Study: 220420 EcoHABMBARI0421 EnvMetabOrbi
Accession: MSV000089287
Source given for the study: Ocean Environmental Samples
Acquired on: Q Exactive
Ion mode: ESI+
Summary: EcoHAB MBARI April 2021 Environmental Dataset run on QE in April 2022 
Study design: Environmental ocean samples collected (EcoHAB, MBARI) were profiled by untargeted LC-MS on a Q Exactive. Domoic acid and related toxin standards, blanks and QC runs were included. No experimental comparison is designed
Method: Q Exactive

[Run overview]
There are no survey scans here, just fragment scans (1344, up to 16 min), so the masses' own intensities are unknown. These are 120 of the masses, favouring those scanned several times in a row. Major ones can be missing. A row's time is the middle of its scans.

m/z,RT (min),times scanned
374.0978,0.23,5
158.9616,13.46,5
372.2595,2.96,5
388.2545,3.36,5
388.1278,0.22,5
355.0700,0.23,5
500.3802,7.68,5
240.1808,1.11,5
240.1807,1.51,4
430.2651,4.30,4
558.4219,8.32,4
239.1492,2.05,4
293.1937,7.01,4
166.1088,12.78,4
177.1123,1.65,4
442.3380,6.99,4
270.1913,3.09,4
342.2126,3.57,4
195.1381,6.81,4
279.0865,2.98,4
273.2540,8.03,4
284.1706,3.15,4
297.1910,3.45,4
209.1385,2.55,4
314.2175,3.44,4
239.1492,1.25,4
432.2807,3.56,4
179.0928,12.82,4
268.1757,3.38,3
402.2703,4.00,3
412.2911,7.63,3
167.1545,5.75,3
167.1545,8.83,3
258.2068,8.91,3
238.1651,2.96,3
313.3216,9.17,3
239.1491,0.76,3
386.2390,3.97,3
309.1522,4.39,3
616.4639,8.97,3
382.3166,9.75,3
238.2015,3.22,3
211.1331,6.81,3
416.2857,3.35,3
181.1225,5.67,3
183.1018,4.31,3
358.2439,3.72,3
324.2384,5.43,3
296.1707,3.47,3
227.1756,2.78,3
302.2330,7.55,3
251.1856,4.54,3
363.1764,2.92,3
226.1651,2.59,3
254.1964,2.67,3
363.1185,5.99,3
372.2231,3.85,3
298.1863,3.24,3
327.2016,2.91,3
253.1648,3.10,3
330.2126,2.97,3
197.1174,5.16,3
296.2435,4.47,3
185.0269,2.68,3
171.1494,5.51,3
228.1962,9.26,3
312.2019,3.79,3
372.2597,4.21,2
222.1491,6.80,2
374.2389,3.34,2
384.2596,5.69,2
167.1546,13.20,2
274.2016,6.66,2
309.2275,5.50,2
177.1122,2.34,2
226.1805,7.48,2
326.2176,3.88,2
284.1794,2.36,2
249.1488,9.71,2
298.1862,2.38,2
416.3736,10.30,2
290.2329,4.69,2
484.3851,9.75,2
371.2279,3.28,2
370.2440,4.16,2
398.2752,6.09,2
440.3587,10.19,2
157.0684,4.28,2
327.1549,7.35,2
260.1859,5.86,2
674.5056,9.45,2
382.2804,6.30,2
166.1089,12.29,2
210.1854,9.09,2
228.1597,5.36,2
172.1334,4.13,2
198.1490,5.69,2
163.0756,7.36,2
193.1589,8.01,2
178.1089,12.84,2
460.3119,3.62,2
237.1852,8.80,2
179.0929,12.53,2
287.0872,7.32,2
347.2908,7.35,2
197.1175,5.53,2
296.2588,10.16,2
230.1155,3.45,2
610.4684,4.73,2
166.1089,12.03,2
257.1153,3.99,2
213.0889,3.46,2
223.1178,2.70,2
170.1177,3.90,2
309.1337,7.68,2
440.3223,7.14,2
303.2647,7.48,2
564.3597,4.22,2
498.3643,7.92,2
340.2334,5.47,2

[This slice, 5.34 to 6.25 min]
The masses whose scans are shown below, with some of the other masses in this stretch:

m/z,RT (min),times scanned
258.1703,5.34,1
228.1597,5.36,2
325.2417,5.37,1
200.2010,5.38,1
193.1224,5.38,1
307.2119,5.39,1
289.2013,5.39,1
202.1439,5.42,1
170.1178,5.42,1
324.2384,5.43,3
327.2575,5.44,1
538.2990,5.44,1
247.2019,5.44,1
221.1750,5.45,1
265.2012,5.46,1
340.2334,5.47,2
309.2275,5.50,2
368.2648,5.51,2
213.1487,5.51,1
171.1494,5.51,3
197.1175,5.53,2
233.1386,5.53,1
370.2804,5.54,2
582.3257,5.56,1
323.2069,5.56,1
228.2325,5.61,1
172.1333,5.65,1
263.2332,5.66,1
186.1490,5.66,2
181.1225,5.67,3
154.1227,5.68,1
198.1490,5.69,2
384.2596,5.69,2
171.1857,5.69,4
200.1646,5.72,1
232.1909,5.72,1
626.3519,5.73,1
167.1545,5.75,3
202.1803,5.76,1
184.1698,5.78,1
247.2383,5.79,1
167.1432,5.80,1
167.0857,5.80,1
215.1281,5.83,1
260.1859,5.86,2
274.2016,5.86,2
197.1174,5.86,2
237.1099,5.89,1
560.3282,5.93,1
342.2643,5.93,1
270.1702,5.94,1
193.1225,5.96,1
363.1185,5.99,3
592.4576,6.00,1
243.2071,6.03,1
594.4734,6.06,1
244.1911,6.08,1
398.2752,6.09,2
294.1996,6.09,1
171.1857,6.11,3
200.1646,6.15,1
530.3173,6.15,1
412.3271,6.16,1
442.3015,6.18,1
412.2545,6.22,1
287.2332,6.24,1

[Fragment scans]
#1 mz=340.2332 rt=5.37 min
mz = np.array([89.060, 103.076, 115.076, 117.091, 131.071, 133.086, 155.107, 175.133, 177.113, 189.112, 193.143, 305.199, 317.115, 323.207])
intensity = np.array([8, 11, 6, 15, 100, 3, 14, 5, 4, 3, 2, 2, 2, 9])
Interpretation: Likely formula C15H30O7 ([M+NH4]+, ion C15H34NO7+).
Structure candidates for C15H30O7 [M+NH4]+, most likely first:
- CC(O)COC(C)COC(C)COC(C)COC(C)C(=O)O (in silico) (0.16)
- other (0.84)
Peak assignments:
- 323.207: C15H31O7+
- 177.113: C8H17O4+
- 175.133: C9H19O3+
- 155.107: C9H15O2+
- 131.071: C6H11O3+
- 117.091: C6H13O2+
- 115.076: C6H11O2+
- 103.076: C5H11O2+
- 89.060: C4H9O2+

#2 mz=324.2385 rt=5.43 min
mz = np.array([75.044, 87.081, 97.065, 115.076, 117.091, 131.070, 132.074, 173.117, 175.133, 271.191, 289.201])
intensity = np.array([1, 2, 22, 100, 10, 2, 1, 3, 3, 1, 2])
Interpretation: Likely formula C15H30O6 ([M+NH4]+, ion C15H34NO6+).
Peak assignments:
- 117.091: C6H13O2+
- 115.076: C6H11O2+
- 97.065: C6H9O+

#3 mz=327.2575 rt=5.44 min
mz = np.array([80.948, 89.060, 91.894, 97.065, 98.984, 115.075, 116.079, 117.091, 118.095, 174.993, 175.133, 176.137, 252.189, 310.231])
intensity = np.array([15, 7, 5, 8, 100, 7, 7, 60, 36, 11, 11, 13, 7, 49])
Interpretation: Best ion formula, uncertain: C15H36NO6+. What was isolated is the M+1 isotope of that ion.

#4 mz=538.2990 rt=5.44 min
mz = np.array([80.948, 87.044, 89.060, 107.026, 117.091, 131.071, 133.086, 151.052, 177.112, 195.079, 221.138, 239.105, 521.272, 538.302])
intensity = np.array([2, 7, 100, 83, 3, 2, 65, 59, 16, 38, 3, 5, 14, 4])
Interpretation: Likely formula C22H45ClO11 ([M+NH4]+, ion C22H49ClNO11+). Class: Organooxygen compounds.
Structure candidates for C22H45ClO11 [M+NH4]+, most likely first:
- OCCOCCOCCOCCOCCOCCOCCOCCOCCOCCOCCCl (0.46)
- other (0.54)
Peak assignments:
- 538.302: C22H49ClNO11+ precursor
- 521.272: C22H46ClO11+
- 239.105: C10H20ClO4+
- 195.079: C8H16ClO3+
- 177.112: C8H17O4+
- 151.052: C6H12ClO2+
- 133.086: C6H13O3+
- 107.026: C4H8ClO+
- 89.060: C4H9O2+
- 87.044: C4H7O2+

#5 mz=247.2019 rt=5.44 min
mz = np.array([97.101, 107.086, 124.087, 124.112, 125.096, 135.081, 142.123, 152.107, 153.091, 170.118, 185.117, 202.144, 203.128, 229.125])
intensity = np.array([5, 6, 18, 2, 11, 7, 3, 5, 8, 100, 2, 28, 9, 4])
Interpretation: Best ion formula, uncertain: C12H27N2O3+.
Peak assignments:
- 202.144: C10H20NO3+
- 170.118: C9H16NO2+
- 152.107: C9H14NO+
- 135.081: C9H11O+
- 125.096: C8H13O+
- 107.086: C8H11+
- 97.101: C7H13+

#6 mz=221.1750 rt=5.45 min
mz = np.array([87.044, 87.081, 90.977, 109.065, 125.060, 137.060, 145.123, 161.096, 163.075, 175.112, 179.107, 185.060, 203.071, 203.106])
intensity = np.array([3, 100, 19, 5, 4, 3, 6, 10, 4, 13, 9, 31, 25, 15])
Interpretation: Likely formula C11H24O4 ([M+H]+, ion C11H25O4+).

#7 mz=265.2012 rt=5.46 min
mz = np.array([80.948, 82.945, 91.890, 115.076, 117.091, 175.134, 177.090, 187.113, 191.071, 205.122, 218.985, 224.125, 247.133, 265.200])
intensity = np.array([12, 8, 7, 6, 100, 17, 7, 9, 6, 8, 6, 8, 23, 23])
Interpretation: Best ion formula, uncertain: C13H29O5+.
Peak assignments:
- 265.200: C13H29O5+ precursor
- 175.134: C9H19O3+
- 117.091: C6H13O2+
- 115.076: C6H11O2+

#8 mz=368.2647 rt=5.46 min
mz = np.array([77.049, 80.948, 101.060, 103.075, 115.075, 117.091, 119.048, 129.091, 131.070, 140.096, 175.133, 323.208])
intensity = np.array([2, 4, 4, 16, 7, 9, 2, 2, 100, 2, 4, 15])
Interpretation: Best ion formula, uncertain: C17H38NO7+.
Peak assignments:
- 323.208: C15H31O7+
- 131.070: C6H11O3+
- 117.091: C6H13O2+
- 115.075: C6H11O2+
- 103.075: C5H11O2+

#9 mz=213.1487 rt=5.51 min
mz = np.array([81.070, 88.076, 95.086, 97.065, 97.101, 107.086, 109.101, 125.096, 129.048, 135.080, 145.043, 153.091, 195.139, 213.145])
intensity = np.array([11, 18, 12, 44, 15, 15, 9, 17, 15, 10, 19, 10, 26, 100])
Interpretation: Neutral losses: H2O to 195.139. Low-mass fragments fit 125.096 C8H13O+, 109.101 C8H13+, 107.086 C8H11+, 97.101 C7H13+, 97.065 C6H9O+, 95.086 C7H11+, 81.070 C6H9+.

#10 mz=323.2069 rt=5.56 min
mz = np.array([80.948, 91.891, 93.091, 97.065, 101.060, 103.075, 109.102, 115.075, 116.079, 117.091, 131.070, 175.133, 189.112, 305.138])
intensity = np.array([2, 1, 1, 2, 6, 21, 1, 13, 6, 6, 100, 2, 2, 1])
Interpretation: Likely formula C15H30O7 ([M+H]+, ion C15H31O7+).
Peak assignments:
- 131.070: C6H11O3+
- 117.091: C6H13O2+
- 115.075: C6H11O2+
- 103.075: C5H11O2+
- 101.060: C5H9O2+

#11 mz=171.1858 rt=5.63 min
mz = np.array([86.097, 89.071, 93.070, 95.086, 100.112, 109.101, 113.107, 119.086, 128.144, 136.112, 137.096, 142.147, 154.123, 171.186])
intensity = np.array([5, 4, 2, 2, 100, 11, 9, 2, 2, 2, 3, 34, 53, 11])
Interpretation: Likely formula C10H22N2 ([M+H]+, ion C10H23N2+).
Peak assignments:
- 171.186: C10H23N2+ precursor
- 113.107: C6H13N2+
- 100.112: C6H14N+
- 86.097: C5H12N+

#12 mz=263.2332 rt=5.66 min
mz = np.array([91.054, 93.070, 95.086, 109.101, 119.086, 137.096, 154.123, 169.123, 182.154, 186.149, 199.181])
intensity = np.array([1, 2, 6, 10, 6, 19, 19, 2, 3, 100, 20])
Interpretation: Candidate ion formulas, none certain: C13H31N2O3+, score 0.62. Top candidate: [M+H]+ of C13H30N2O3. If C13H31N2O3+: assigned ions: 199.181 C11H23N2O+, 186.149 C10H20NO2+, 137.096 C9H13O+, 119.086 C9H11+, 109.101 C8H13+, 95.086 C7H11+.

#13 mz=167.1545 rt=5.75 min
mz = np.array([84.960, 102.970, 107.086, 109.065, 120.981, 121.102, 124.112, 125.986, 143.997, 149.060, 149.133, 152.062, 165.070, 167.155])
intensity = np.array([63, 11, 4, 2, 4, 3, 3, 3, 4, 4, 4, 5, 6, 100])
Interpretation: Best ion formula, uncertain: C10H19N2+. This spectrum alone may not be enough to confirm it.

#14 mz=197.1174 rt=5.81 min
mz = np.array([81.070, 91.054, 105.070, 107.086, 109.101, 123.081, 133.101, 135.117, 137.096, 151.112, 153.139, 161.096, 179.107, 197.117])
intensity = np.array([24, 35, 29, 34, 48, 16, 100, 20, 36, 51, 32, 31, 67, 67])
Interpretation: The ion is C11H17O3+.
Structure candidates for C11H16O3 [M+H]+, most likely first:
- Loliolide, CC1(C)CC(O)CC2(C)OC(=O)C=C12 (0.26)
- 1-oxacyclododec-9-ene-2,12-dione, O=C1CC=CCCCCCCC(=O)O1 (0.04)
- other (0.70)
Peak assignments:
- 197.117: C11H17O3+ precursor
- 179.107: C11H15O2+
- 161.096: C11H13O+
- 151.112: C10H15O+
- 137.096: C9H13O+
- 135.117: C10H15+
- 133.101: C10H13+
- 123.081: C8H11O+
- 109.101: C8H13+
- 107.086: C8H11+
- 105.070: C8H9+
- 91.054: C7H7+
- 81.070: C6H9+

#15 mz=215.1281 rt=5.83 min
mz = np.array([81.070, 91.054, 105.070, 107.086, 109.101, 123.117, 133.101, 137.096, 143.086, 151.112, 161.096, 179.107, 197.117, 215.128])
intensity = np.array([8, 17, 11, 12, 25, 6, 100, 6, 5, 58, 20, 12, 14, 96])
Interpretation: Tentatively the lipid FA 11:2;O2 (C11H18O4, [M+H]+).
Peak assignments:
- 215.128: C11H19O4+ precursor
- 197.117: C11H17O3+
- 179.107: C11H15O2+
- 161.096: C11H13O+
- 151.112: C10H15O+
- 143.086: C11H11+
- 137.096: C9H13O+
- 133.101: C10H13+
- 123.117: C9H15+
- 109.101: C8H13+
- 107.086: C8H11+
- 105.070: C8H9+
- 91.054: C7H7+
- 81.070: C6H9+

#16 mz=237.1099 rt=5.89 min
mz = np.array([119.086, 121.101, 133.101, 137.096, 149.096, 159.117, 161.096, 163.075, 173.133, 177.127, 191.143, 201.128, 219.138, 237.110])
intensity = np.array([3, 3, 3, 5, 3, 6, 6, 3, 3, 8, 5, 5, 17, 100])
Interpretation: Elutes with scan 15, and together they fit one molecule, C11H18O4, as [M+H]+ there and [M+Na]+ here. Without that clue: Low-mass fragments fit 121.101 C9H13+.

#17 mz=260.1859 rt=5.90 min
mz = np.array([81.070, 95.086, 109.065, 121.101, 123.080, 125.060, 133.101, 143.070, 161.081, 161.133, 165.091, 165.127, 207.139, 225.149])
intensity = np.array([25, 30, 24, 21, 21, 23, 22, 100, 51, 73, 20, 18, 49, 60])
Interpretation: The ion is C13H26NO4+.
Peak assignments:
- 225.149: C13H21O3+
- 207.139: C13H19O2+
- 165.127: C11H17O+
- 165.091: C10H13O2+
- 161.133: C12H17+
- 161.081: C7H13O4+
- 143.070: C7H11O3+
- 133.101: C10H13+
- 125.060: C7H9O2+
- 123.080: C8H11O+
- 121.101: C9H13+
- 109.065: C7H9O+
- 95.086: C7H11+
- 81.070: C6H9+

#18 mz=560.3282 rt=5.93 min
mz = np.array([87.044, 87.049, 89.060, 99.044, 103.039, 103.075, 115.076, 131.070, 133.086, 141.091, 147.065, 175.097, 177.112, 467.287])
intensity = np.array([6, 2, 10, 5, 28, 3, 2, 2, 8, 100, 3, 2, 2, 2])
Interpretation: Likely formula C24H46O13 ([M+NH4]+, ion C24H50NO13+).
Peak assignments:
- 141.091: C8H13O2+
- 133.086: C6H13O3+
- 103.039: C4H7O3+
- 99.044: C5H7O2+
- 89.060: C4H9O2+
- 87.044: C4H7O2+

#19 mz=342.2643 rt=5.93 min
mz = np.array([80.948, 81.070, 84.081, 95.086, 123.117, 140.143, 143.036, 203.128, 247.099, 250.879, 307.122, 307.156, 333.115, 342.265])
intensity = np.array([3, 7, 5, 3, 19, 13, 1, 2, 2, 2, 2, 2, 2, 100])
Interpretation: The ion is C19H36NO4+. Class: Fatty Acyls.
Peak assignments:
- 342.265: C19H36NO4+ precursor
- 203.128: C10H19O4+
- 140.143: C9H18N+
- 123.117: C9H15+
- 95.086: C7H11+
- 84.081: C5H10N+
- 81.070: C6H9+

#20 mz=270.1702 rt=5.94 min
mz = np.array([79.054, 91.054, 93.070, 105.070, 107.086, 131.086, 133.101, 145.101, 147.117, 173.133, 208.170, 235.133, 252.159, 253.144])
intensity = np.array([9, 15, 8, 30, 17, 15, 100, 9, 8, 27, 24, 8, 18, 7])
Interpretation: The ion is C14H24NO4+.
Peak assignments:
- 253.144: C14H21O4+
- 235.133: C14H19O3+
- 208.170: C13H22NO+
- 173.133: C13H17+
- 147.117: C11H15+
- 145.101: C11H13+
- 133.101: C10H13+
- 131.086: C10H11+
- 107.086: C8H11+
- 105.070: C8H9+
- 93.070: C7H9+
- 91.054: C7H7+
- 79.054: C6H7+

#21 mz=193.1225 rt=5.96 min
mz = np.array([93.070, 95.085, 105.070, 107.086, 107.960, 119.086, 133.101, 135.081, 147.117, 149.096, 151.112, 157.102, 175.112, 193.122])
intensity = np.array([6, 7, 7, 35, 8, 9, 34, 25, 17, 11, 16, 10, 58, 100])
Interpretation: The ion is C12H17O2+.
Peak assignments:
- 193.122: C12H17O2+ precursor
- 175.112: C12H15O+
- 157.102: C12H13+
- 151.112: C10H15O+
- 149.096: C10H13O+
- 147.117: C11H15+
- 135.081: C9H11O+
- 133.101: C10H13+
- 119.086: C9H11+
- 107.086: C8H11+
- 105.070: C8H9+
- 95.085: C7H11+
- 93.070: C7H9+

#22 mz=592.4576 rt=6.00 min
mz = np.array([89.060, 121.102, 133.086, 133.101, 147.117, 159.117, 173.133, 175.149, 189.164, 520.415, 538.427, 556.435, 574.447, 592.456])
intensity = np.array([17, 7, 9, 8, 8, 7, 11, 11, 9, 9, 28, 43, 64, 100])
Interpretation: Likely formula C35H61NO6 ([M+H]+, ion C35H62NO6+).
Peak assignments:
- 592.456: C35H62NO6+ precursor
- 574.447: C35H60NO5+
- 556.435: C35H58NO4+
- 538.427: C35H56NO3+
- 520.415: C35H54NO2+
- 189.164: C14H21+
- 175.149: C13H19+
- 173.133: C13H17+
- 159.117: C12H15+
- 147.117: C11H15+
- 133.101: C10H13+
- 121.102: C9H13+

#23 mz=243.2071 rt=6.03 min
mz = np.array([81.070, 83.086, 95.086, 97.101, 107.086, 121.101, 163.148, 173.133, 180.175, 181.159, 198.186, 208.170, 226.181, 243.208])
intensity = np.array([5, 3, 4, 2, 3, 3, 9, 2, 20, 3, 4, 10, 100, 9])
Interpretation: Likely formula C13H26N2O2 ([M+H]+, ion C13H27N2O2+). Class: Fatty Acyls.
Structure candidates for C13H26N2O2 [M+H]+, most likely first:
- tridecanediamide, NC(=O)CCCCCCCCCCCC(N)=O (0.39)
- other (0.61)
Peak assignments:
- 243.208: C13H27N2O2+ precursor
- 226.181: C13H24NO2+
- 208.170: C13H22NO+
- 180.175: C12H22N+
- 163.148: C12H19+
- 95.086: C7H11+
- 81.070: C6H9+

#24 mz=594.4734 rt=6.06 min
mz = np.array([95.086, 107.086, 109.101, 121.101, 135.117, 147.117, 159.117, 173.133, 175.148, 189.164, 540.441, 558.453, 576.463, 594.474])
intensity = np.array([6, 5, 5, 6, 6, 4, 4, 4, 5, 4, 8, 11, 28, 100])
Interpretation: Likely formula C35H63NO6 ([M+H]+, ion C35H64NO6+).
Peak assignments:
- 594.474: C35H64NO6+ precursor
- 576.463: C35H62NO5+
- 558.453: C35H60NO4+
- 540.441: C35H58NO3+
- 189.164: C14H21+
- 175.148: C13H19+
- 173.133: C13H17+
- 159.117: C12H15+
- 147.117: C11H15+
- 135.117: C10H15+
- 121.101: C9H13+
- 109.101: C8H13+
- 107.086: C8H11+
- 95.086: C7H11+

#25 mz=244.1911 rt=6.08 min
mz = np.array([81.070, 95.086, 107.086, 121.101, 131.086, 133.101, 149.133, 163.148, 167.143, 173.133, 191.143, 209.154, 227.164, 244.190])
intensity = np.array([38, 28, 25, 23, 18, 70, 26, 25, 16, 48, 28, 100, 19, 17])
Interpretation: Likely formula C13H22O3 ([M+NH4]+, ion C13H26NO3+).
Structure candidates for C13H22O3 [M+NH4]+, most likely first:
- tridecane-2,7,12-trione, CC(=O)CCCCC(=O)CCCCC(C)=O (0.28)
- other (0.72)
Peak assignments:
- 244.190: C13H26NO3+ precursor
- 227.164: C13H23O3+
- 209.154: C13H21O2+
- 191.143: C13H19O+
- 173.133: C13H17+
- 167.143: C11H19O+
- 163.148: C12H19+
- 149.133: C11H17+
- 133.101: C10H13+
- 131.086: C10H11+
- 121.101: C9H13+
- 107.086: C8H11+
- 95.086: C7H11+
- 81.070: C6H9+

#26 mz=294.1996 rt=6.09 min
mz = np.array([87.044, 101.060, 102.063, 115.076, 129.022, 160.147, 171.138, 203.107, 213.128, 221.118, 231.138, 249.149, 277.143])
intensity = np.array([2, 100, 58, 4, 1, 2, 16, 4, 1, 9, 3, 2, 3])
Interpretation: Unknown.

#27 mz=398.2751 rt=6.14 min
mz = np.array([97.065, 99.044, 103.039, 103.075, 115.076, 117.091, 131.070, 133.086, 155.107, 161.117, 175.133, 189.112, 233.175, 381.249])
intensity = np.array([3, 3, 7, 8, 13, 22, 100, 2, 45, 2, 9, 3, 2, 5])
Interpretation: Likely formula C18H36O8 ([M+NH4]+, ion C18H40NO8+). Class: Organooxygen compounds.
Structure candidates for C18H36O8 [M+NH4]+, most likely first:
- CC(O)COC(C)COC(C)COC(C)COC(C)COC(C)C(=O)O (in silico) (0.14)
- CC(O)COC(C)COC(C)COC(C)C(=O)OC(C)COC(C)CO (0.05)
- other (0.81)
Peak assignments:
- 381.249: C18H37O8+
- 175.133: C9H19O3+
- 155.107: C9H15O2+
- 131.070: C6H11O3+
- 117.091: C6H13O2+
- 115.076: C6H11O2+
- 103.075: C5H11O2+
- 103.039: C4H7O3+

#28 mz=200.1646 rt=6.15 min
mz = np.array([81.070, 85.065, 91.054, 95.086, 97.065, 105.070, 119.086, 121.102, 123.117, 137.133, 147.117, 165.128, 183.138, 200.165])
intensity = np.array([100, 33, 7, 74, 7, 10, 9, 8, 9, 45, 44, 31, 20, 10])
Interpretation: The ion is C11H22NO2+.
Peak assignments:
- 200.165: C11H22NO2+ precursor
- 183.138: C11H19O2+
- 165.128: C11H17O+
- 147.117: C11H15+
- 137.133: C10H17+
- 123.117: C9H15+
- 121.102: C9H13+
- 119.086: C9H11+
- 105.070: C8H9+
- 97.065: C6H9O+
- 95.086: C7H11+
- 91.054: C7H7+
- 85.065: C5H9O+
- 81.070: C6H9+

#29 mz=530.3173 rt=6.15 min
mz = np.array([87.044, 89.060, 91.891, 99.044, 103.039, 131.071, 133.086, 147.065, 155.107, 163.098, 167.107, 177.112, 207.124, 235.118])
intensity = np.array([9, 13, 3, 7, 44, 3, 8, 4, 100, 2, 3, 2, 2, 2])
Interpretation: Likely formula C23H44O12 ([M+NH4]+, ion C23H48NO12+).
Peak assignments:
- 155.107: C9H15O2+
- 133.086: C6H13O3+
- 103.039: C4H7O3+
- 99.044: C5H7O2+
- 89.060: C4H9O2+
- 87.044: C4H7O2+

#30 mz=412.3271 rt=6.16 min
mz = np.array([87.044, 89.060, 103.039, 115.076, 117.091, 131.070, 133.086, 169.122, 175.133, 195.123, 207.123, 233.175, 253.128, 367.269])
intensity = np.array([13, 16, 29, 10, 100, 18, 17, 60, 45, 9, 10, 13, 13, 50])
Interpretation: Neutral losses: C2H7N to 367.269. Low-mass fragments fit 169.122 C10H17O2+, 133.086 C6H13O3+, 131.070 C6H11O3+, 117.091 C6H13O2+, 115.076 C6H11O2+, 103.039 C4H7O3+, 89.060 C4H9O2+, 87.044 C4H7O2+. Possible markers: 133.086 (polyethylene glycol unit), 89.060 (polyethylene glycol unit).

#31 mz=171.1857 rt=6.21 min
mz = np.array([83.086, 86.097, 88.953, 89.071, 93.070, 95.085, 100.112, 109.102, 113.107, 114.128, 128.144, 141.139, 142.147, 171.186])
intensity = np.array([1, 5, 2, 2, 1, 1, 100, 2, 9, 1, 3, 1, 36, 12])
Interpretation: Likely formula C10H22N2 ([M+H]+, ion C10H23N2+).
Structure candidates for C10H22N2 [M+H]+, most likely first:
- N,N,N',N'-tetraethylethene-1,2-diamine, CCN(C=CN(CC)CC)CC (0.17)
- other (0.83)
Peak assignments:
- 171.186: C10H23N2+ precursor
- 113.107: C6H13N2+
- 100.112: C6H14N+
- 86.097: C5H12N+

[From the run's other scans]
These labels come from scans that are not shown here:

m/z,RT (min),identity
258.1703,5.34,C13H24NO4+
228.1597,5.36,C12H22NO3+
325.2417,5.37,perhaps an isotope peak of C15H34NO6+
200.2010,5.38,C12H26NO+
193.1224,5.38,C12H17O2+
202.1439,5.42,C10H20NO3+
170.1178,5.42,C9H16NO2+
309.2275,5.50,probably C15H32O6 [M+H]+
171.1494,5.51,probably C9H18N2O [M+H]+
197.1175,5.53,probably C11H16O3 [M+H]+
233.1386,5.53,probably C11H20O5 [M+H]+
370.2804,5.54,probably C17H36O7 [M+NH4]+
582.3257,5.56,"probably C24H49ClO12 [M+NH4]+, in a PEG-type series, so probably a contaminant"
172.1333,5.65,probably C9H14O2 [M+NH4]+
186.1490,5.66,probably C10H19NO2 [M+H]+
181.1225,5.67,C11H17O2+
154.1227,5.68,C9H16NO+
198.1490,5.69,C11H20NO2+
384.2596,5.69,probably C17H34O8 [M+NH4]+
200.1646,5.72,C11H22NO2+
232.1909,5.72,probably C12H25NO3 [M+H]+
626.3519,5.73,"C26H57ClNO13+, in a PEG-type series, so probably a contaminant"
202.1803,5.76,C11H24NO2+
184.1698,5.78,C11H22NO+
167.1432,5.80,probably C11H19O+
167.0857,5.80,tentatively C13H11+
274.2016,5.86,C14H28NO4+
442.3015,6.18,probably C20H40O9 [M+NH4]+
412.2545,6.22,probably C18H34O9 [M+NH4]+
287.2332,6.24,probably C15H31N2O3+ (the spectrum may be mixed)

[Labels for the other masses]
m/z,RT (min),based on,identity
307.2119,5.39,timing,probably [M+H]+ of the molecule that gives 324.2384 (C15H30O6)
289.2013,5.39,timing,probably [M+H-H2O]+ of the molecule that gives 324.2384 (C15H30O6)
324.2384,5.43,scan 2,probably C15H30O6 [M+NH4]+
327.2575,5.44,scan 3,perhaps an isotope peak of C15H36NO6+
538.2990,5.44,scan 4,"probably C22H45ClO11 [M+NH4]+, in a PEG-type series, so probably a contaminant"
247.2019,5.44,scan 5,tentatively C12H27N2O3+
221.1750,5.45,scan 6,probably C11H24O4 [M+H]+
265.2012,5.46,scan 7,tentatively C13H29O5+
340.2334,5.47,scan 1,probably C15H30O7 [M+NH4]+
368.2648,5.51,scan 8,tentatively C17H38NO7+
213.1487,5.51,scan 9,unknown
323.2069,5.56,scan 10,probably C15H30O7 [M+H]+
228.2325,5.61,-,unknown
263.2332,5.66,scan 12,unknown
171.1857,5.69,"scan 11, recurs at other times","probably C10H22N2 [M+H]+ (perhaps background, or a peak's tail)"
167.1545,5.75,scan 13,tentatively C10H19N2+
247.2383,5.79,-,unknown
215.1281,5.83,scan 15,"tentatively FA 11:2;O2, C11H18O4 [M+H]+"
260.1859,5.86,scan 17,C13H26NO4+
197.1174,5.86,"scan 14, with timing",probably [M+H-H2O]+ of the molecule that gives 215.1281 (tentatively FA 11:2;O2)
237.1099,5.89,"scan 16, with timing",probably [M+Na]+ of the molecule that gives 215.1281 (tentatively FA 11:2;O2)
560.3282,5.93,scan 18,probably C24H46O13 [M+NH4]+
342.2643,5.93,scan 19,C19H36NO4+
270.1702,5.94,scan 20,C14H24NO4+
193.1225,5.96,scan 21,C12H17O2+
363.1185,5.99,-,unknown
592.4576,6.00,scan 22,probably C35H61NO6 [M+H]+
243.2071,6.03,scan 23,probably C13H26N2O2 [M+H]+
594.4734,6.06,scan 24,probably C35H63NO6 [M+H]+
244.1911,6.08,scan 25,probably C13H22O3 [M+NH4]+
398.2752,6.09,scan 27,probably C18H36O8 [M+NH4]+
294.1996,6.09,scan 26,unknown
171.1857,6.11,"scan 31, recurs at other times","probably C10H22N2 [M+H]+ (perhaps background, or a peak's tail)"
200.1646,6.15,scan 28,C11H22NO2+
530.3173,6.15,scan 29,probably C23H44O12 [M+NH4]+
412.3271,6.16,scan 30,unknown

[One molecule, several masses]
- At 5.43 min, 3 masses probably come from one molecule, C15H30O6: 324.2384 [M+NH4]+, 307.2119 [M+H]+ and 289.2013 [M+H-H2O]+.
- At 5.83 min, 3 masses probably come from one molecule, tentatively FA 11:2;O2 (C11H18O4): 215.1281 [M+H]+, 237.1099 [M+Na]+ and 197.1174 [M+H-H2O]+.